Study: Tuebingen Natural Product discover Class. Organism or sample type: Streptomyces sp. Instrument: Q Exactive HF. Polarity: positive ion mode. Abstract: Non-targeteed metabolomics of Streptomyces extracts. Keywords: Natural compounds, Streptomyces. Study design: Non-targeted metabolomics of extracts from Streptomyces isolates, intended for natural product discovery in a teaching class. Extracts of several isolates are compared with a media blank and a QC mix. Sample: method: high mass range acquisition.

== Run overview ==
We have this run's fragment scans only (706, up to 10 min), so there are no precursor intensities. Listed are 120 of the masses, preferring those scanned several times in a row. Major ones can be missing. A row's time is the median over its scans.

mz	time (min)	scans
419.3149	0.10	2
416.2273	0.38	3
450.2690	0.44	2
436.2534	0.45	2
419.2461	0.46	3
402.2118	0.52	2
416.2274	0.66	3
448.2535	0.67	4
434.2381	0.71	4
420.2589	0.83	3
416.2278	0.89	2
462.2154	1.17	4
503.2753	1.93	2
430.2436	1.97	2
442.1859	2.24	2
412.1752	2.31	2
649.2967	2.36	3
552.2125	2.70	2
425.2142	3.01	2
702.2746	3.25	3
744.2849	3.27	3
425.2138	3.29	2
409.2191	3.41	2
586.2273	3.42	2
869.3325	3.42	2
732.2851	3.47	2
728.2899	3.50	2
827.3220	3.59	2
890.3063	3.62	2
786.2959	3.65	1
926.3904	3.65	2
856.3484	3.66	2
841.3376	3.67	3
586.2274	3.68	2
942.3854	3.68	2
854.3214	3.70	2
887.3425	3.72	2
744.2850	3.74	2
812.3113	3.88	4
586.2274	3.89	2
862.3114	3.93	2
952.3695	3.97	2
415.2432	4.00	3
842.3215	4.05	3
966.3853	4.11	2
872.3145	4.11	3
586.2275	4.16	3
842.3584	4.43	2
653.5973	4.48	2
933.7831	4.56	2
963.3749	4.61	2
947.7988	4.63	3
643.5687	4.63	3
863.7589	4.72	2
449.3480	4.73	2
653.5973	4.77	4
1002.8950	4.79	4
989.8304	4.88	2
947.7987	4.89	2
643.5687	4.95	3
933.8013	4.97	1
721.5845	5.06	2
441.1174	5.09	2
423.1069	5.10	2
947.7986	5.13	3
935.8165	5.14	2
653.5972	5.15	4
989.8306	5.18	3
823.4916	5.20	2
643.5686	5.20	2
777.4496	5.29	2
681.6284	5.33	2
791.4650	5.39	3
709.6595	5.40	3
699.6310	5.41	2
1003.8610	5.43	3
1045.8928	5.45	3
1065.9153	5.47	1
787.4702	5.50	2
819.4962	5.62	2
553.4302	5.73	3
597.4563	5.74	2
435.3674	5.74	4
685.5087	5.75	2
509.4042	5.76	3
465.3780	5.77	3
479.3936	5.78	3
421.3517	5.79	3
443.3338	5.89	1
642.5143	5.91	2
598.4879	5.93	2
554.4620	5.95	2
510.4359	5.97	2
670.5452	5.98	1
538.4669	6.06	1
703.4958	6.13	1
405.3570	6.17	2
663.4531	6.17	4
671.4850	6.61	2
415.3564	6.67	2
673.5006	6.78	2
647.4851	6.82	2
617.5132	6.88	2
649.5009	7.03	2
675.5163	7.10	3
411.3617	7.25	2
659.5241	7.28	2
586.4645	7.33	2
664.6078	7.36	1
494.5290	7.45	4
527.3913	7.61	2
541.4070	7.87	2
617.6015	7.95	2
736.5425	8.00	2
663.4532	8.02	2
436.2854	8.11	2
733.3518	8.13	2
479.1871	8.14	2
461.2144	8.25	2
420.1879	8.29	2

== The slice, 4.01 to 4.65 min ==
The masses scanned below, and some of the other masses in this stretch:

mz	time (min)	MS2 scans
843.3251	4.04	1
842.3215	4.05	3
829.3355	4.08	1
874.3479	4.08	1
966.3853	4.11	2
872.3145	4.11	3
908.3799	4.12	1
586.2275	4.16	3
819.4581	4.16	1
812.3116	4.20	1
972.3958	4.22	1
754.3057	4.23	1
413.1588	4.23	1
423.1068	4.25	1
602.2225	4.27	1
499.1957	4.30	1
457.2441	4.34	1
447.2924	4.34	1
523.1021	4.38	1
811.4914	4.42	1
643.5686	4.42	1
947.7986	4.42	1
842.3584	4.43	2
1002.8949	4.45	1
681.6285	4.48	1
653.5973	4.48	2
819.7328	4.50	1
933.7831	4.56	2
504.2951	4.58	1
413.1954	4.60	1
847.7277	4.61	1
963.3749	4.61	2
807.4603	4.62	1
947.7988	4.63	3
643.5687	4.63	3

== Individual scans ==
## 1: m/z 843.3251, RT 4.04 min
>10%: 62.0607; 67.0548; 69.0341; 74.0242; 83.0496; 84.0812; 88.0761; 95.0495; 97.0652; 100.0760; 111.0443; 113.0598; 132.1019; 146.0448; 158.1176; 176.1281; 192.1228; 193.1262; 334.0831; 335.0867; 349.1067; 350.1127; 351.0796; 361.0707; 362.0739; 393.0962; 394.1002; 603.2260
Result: Ion C42H52NO17+, likely [M+H]+ of C42H51NO17; structure open. The selected precursor is its M+1 isotope peak. Estimated probability 0.72.

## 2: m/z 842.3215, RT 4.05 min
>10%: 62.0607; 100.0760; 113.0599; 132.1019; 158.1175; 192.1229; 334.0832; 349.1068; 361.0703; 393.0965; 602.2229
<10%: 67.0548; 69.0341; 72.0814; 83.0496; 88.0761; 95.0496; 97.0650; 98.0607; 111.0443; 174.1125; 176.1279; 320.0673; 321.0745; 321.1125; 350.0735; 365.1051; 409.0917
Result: Ion C42H52NO17+, likely [M+H]+ of C42H51NO17; structure open. Estimated probability 0.78.
Peak formulas, by exact mass: m/z 62.0607 C2H8NO+; m/z 67.0548 C5H7+; m/z 69.0341 C4H5O+; m/z 72.0814 C4H10N+; m/z 83.0496 C5H7O+; m/z 88.0761 C4H10NO+; m/z 95.0496 C6H7O+; m/z 97.0650 C6H9O+; m/z 100.0760 C5H10NO+; m/z 111.0443 C6H7O2+; m/z 113.0599 C6H9O2+; m/z 132.1019 C6H14NO2+; m/z 158.1175 C8H16NO2+; m/z 174.1125 C8H16NO3+; m/z 192.1229 C8H18NO4+; m/z 321.1125 C20H17O4+; m/z 334.0832 C20H14O5+•; m/z 349.1068 C21H17O5+; m/z 361.0703 C21H13O6+; m/z 393.0965 C22H17O7+; m/z 602.2229 C30H36NO12+

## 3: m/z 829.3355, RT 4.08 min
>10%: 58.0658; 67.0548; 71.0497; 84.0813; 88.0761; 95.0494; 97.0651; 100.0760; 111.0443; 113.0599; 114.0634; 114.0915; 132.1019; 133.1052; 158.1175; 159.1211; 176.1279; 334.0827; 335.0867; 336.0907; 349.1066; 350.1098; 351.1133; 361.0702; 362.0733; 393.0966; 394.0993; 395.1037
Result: By mass alone: 158.1175 C8H16NO2+, 132.1019 C6H14NO2+, 114.0915 C6H12NO+, 113.0599 C6H9O2+, 111.0443 C6H7O2+, 100.0760 C5H10NO+, 97.0651 C6H9O+, 95.0494 C6H7O+, 88.0761 C4H10NO+, 84.0813 C5H10N+, 71.0497 C4H7O+. No confident formula. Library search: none.

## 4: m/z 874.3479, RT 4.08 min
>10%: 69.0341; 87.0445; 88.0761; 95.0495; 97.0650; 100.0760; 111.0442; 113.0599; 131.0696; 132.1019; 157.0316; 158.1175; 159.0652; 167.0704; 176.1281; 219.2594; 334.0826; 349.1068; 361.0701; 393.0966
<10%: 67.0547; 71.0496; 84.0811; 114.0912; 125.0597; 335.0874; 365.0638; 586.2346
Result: By mass alone: 159.0652 C7H11O4+, 158.1175 C8H16NO2+, 132.1019 C6H14NO2+, 125.0597 C7H9O2+, 114.0912 C6H12NO+, 113.0599 C6H9O2+, 111.0442 C6H7O2+, 100.0760 C5H10NO+, 97.0650 C6H9O+, 95.0495 C6H7O+, 88.0761 C4H10NO+, 87.0445 C4H7O2+, 84.0811 C5H10N+, 71.0496 C4H7O+, 67.0547 C5H7+. No confident formula. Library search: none.

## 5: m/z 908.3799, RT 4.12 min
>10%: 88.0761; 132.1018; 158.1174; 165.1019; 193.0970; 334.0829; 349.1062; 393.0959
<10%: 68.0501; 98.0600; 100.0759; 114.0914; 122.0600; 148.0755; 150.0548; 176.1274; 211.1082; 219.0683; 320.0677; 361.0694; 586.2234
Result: By mass alone: 158.1174 C8H16NO2+, 150.0548 C8H8NO2+, 132.1018 C6H14NO2+, 88.0761 C4H10NO+. No confident formula. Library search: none.

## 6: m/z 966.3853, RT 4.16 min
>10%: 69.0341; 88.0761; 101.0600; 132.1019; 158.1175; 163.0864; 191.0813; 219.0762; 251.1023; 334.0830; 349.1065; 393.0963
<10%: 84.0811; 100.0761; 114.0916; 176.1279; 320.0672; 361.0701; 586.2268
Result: By mass alone: 163.0864 C9H11N2O+, 158.1175 C8H16NO2+, 132.1019 C6H14NO2+, 101.0600 C5H9O2+, 88.0761 C4H10NO+, 69.0341 C4H5O+. No confident formula. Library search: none.

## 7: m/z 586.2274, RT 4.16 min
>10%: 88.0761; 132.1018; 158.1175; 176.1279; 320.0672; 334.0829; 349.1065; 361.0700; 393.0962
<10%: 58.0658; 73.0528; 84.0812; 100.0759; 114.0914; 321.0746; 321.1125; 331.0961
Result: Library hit: Pyrromycin; C30H35NO11; [M+H]+; CCC1(O)CC(OC2CC(N(C)C)C(O)C(C)O2)c2c(cc3c(c2O)C(=O)c2c(O)ccc(O)c2C3=O)C1C(=O)OC.
Peak formulas, by exact mass: m/z 58.0658 C3H8N+; m/z 84.0812 C5H10N+; m/z 88.0761 C4H10NO+; m/z 100.0759 C5H10NO+; m/z 114.0914 C6H12NO+; m/z 132.1018 C6H14NO2+; m/z 158.1175 C8H16NO2+; m/z 176.1279 C8H18NO3+; m/z 321.1125 C20H17O4+; m/z 331.0961 C21H15O4+; m/z 349.1065 C21H17O5+

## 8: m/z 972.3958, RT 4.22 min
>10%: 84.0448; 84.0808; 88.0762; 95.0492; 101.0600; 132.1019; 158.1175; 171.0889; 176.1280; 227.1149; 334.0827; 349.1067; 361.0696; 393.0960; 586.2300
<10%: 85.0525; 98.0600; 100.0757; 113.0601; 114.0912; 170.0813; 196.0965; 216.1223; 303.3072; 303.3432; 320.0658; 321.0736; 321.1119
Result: By mass alone: 158.1175 C8H16NO2+, 132.1019 C6H14NO2+, 114.0912 C6H12NO+, 101.0600 C5H9O2+, 100.0757 C5H10NO+, 98.0600 C5H8NO+, 95.0492 C6H7O+, 88.0762 C4H10NO+, 84.0808 C5H10N+, 84.0448 C4H6NO+. Often a marker: 84.0448 (glutamate or glutamine fragment); isomers are possible. No confident formula. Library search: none.

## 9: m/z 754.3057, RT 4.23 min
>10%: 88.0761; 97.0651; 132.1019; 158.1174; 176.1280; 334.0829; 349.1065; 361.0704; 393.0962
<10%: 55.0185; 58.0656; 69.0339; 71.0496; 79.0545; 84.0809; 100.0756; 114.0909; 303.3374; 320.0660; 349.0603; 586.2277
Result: Ion C39H48NO14+, likely [M+H]+ of C39H47NO14; structure open. Estimated probability 0.85.
Peak formulas, by exact mass: m/z 58.0656 C3H8N+; m/z 69.0339 C4H5O+; m/z 84.0809 C5H10N+; m/z 88.0761 C4H10NO+; m/z 97.0651 C6H9O+; m/z 100.0756 C5H10NO+; m/z 114.0909 C6H12NO+; m/z 132.1019 C6H14NO2+; m/z 158.1174 C8H16NO2+; m/z 176.1280 C8H18NO3+; m/z 349.1065 C21H17O5+; m/z 361.0704 C21H13O6+; m/z 586.2277 C30H36NO11+

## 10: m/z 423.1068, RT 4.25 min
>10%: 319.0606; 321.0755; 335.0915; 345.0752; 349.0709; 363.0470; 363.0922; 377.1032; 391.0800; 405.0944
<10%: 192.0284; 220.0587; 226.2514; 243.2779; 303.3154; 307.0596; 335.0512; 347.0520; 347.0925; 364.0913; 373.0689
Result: Ion formula C23H19O8+; adduct and structure open. Estimated probability 0.98.
Peak formulas, by exact mass: m/z 319.0606 C19H11O5+; m/z 321.0755 C19H13O5+; m/z 335.0915 C20H15O5+; m/z 349.0709 C20H13O6+; m/z 377.1032 C22H17O6+

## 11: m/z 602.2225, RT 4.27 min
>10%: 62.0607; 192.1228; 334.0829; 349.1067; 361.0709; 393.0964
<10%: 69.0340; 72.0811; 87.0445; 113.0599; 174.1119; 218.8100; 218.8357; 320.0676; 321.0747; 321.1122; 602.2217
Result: Ion C30H36NO12+, likely [M+H]+ of C30H35NO12; structure open. Estimated probability 0.96.
Peak formulas, by exact mass: m/z 62.0607 C2H8NO+; m/z 69.0340 C4H5O+; m/z 113.0599 C6H9O2+; m/z 174.1119 C8H16NO3+; m/z 192.1228 C8H18NO4+; m/z 349.1067 C21H17O5+; m/z 393.0964 C22H17O7+; m/z 602.2217 C30H36NO12+ precursor

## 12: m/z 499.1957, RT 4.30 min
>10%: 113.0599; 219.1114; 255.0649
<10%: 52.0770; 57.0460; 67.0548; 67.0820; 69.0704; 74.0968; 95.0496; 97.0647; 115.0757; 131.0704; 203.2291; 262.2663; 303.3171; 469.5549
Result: Ion formula probably C27H31O9+. Estimated probability 0.69.
Peak formulas, by exact mass: m/z 67.0548 C5H7+; m/z 69.0704 C5H9+; m/z 97.0647 C6H9O+; m/z 113.0599 C6H9O2+; m/z 115.0757 C6H11O2+; m/z 131.0704 C6H11O3+; m/z 255.0649 C15H11O4+

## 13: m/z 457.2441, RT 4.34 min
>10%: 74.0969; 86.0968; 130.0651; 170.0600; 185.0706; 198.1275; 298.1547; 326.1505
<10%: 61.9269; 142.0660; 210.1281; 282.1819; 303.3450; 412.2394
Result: Ion C24H33N4O5+, likely [M+H]+ of C24H32N4O5; structure open. Estimated probability 0.94.
Peak formulas, by exact mass: m/z 74.0969 C4H12N+; m/z 86.0968 C5H12N+; m/z 130.0651 C9H8N+; m/z 142.0660 C10H8N+; m/z 170.0600 C11H8NO+; m/z 185.0706 C11H9N2O+; m/z 198.1275 C14H16N+; m/z 282.1819 C14H24N3O3+; m/z 298.1547 C17H20N3O2+; m/z 326.1505 C18H20N3O3+

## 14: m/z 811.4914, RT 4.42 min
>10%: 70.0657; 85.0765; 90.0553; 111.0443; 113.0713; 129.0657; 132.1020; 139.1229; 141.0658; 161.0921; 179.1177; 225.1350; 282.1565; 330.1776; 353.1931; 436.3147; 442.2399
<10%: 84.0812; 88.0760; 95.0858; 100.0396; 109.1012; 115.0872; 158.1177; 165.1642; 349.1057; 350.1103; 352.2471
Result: By mass alone: 165.1642 C12H21+, 161.0921 C6H13N2O3+, 158.1177 C8H16NO2+, 141.0658 C6H9N2O2+, 139.1229 C8H15N2+, 132.1020 C6H14NO2+, 129.0657 C5H9N2O2+, 115.0872 C5H11N2O+, 113.0713 C5H9N2O+, 111.0443 C6H7O2+, 109.1012 C8H13+, 100.0396 C4H6NO2+, 95.0858 C7H11+, 90.0553 C3H8NO2+, 88.0760 C4H10NO+, 85.0765 C4H9N2+, 84.0812 C5H10N+. No confident formula. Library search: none.

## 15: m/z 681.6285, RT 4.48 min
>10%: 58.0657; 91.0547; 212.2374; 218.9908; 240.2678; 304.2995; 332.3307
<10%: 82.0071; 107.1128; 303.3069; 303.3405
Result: Candidate ion formulas, none certain: C45H81N2O2+ 0.70. If right, neutral C45H80N2O2, [M+H]+. If C45H81N2O2+: peaks explained: 332.3307 C23H42N+, 304.2995 C21H38N+, 212.2374 C14H30N+, 91.0547 C7H7+, 58.0657 C3H8N+. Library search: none.

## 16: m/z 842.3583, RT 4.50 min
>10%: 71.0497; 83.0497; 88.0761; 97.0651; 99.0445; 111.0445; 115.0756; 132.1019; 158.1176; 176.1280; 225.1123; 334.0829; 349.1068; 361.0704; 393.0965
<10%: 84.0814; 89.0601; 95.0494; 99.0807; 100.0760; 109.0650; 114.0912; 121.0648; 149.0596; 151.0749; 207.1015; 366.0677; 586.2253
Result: By mass alone: 158.1176 C8H16NO2+, 132.1019 C6H14NO2+, 121.0648 C8H9O+, 115.0756 C6H11O2+, 114.0912 C6H12NO+, 111.0445 C6H7O2+, 109.0650 C7H9O+, 100.0760 C5H10NO+, 99.0807 C6H11O+, 99.0445 C5H7O2+, 97.0651 C6H9O+, 95.0494 C6H7O+, 89.0601 C4H9O2+, 88.0761 C4H10NO+, 84.0814 C5H10N+, 83.0497 C5H7O+, 71.0497 C4H7O+. No confident formula. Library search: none.

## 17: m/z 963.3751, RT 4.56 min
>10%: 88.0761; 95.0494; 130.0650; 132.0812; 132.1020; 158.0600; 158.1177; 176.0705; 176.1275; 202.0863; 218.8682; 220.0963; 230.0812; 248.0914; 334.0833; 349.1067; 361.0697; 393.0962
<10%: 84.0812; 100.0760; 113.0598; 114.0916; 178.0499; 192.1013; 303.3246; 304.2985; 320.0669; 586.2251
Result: By mass alone: 158.1177 C8H16NO2+, 132.1020 C6H14NO2+, 132.0812 C9H10N+, 130.0650 C9H8N+, 114.0916 C6H12NO+, 113.0598 C6H9O2+, 100.0760 C5H10NO+, 95.0494 C6H7O+, 88.0761 C4H10NO+, 84.0812 C5H10N+. Often a marker: 130.0650 (indole methylene); isomers are possible. No confident formula. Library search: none.

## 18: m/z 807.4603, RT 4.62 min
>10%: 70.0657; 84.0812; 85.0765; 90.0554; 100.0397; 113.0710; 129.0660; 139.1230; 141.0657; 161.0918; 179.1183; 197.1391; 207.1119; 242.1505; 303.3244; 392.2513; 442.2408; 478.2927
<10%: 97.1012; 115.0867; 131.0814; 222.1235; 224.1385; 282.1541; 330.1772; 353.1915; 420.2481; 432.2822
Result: By mass alone: 161.0918 C6H13N2O3+, 141.0657 C6H9N2O2+, 139.1230 C8H15N2+, 131.0814 C5H11N2O2+, 129.0660 C5H9N2O2+, 115.0867 C5H11N2O+, 113.0710 C5H9N2O+, 100.0397 C4H6NO2+, 97.1012 C7H13+, 90.0554 C3H8NO2+, 85.0765 C4H9N2+, 84.0812 C5H10N+, 70.0657 C4H8N+. Often a marker: 70.0657 (proline immonium); isomers are possible. No confident formula. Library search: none.

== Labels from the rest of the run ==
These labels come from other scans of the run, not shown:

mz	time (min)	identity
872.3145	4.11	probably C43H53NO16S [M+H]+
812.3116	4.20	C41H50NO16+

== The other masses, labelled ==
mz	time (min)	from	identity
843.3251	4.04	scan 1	perhaps an isotope peak of C42H52NO17+
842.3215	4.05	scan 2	probably C42H51NO17 [M+H]+
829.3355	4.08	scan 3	unknown
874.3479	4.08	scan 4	unknown
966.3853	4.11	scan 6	unknown
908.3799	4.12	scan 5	unknown
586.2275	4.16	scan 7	putatively Pyrromycin, C30H35NO11 [M+H]+
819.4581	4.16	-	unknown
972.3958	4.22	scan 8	unknown
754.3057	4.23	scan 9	probably C39H47NO14 [M+H]+
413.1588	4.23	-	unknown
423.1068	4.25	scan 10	C23H19O8+
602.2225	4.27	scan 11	probably C30H35NO12 [M+H]+
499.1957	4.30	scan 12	tentatively C27H31O9+
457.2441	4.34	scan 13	probably C24H32N4O5 [M+H]+
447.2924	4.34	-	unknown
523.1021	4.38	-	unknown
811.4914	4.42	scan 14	unknown
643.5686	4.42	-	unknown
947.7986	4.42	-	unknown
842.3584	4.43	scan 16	unknown
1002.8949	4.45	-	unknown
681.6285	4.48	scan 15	unknown
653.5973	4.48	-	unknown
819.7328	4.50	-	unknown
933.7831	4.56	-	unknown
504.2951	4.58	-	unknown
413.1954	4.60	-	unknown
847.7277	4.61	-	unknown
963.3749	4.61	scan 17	unknown
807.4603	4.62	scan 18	unknown
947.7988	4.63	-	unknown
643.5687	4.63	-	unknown